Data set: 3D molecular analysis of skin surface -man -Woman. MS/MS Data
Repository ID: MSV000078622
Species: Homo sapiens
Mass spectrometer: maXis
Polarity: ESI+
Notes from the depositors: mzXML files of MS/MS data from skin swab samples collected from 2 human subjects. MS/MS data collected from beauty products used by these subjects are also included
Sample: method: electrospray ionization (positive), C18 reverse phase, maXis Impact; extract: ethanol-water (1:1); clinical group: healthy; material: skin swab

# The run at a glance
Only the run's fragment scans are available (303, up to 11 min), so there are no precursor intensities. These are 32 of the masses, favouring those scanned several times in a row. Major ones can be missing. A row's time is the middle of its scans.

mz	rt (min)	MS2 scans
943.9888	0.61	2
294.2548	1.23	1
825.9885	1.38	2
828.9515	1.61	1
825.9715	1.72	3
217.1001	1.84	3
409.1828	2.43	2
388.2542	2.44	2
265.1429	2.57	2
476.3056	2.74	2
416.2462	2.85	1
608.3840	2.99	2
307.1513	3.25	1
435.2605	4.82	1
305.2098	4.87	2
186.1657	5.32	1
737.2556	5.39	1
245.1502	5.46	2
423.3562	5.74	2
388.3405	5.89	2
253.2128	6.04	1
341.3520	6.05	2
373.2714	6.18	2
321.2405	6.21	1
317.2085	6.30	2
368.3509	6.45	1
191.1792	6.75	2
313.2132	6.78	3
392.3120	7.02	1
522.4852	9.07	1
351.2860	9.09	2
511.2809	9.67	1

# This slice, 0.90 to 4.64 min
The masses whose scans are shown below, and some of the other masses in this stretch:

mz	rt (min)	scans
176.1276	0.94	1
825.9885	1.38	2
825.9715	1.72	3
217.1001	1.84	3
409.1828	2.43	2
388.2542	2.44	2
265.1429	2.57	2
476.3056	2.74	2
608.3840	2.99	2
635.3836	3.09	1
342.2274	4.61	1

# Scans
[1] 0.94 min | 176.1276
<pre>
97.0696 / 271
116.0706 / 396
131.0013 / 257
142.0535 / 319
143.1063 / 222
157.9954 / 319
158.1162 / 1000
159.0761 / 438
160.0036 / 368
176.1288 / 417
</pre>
Tentative composition C8H18NO3+.

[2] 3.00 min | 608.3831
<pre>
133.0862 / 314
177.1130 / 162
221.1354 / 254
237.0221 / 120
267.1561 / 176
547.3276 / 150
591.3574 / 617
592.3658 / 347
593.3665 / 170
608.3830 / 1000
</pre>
Tentative composition C26H58NO14+. Another ion of the same compound would help confirm this.

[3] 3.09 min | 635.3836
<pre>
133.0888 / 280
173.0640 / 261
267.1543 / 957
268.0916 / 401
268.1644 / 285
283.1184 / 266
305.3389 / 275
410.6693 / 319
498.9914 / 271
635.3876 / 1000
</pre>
Tentative composition C28H59O15+. The call may need more than this one scan. Some main peaks are unassigned, so the spectrum may be mixed.

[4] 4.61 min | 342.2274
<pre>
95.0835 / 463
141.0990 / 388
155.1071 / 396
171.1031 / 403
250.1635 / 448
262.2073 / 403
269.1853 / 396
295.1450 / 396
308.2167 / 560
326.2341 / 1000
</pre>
Tentative composition C18H32NO5+. Some main peaks are unassigned, so the spectrum may be mixed.

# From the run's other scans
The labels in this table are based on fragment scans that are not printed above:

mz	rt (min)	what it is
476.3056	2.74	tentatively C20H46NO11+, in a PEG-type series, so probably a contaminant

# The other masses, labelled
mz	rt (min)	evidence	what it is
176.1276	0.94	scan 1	tentatively C8H18NO3+
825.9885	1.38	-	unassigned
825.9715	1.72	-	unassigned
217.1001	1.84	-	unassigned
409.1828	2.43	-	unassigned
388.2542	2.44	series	likely a PEG-type polymer or detergent, in a series 44.026 Da apart in neutral mass
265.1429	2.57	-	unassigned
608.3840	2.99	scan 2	tentatively C26H58NO14+
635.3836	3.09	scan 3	tentatively C28H59O15+ (the spectrum may be mixed)
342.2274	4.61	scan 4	tentatively C18H32NO5+ (the spectrum may be mixed)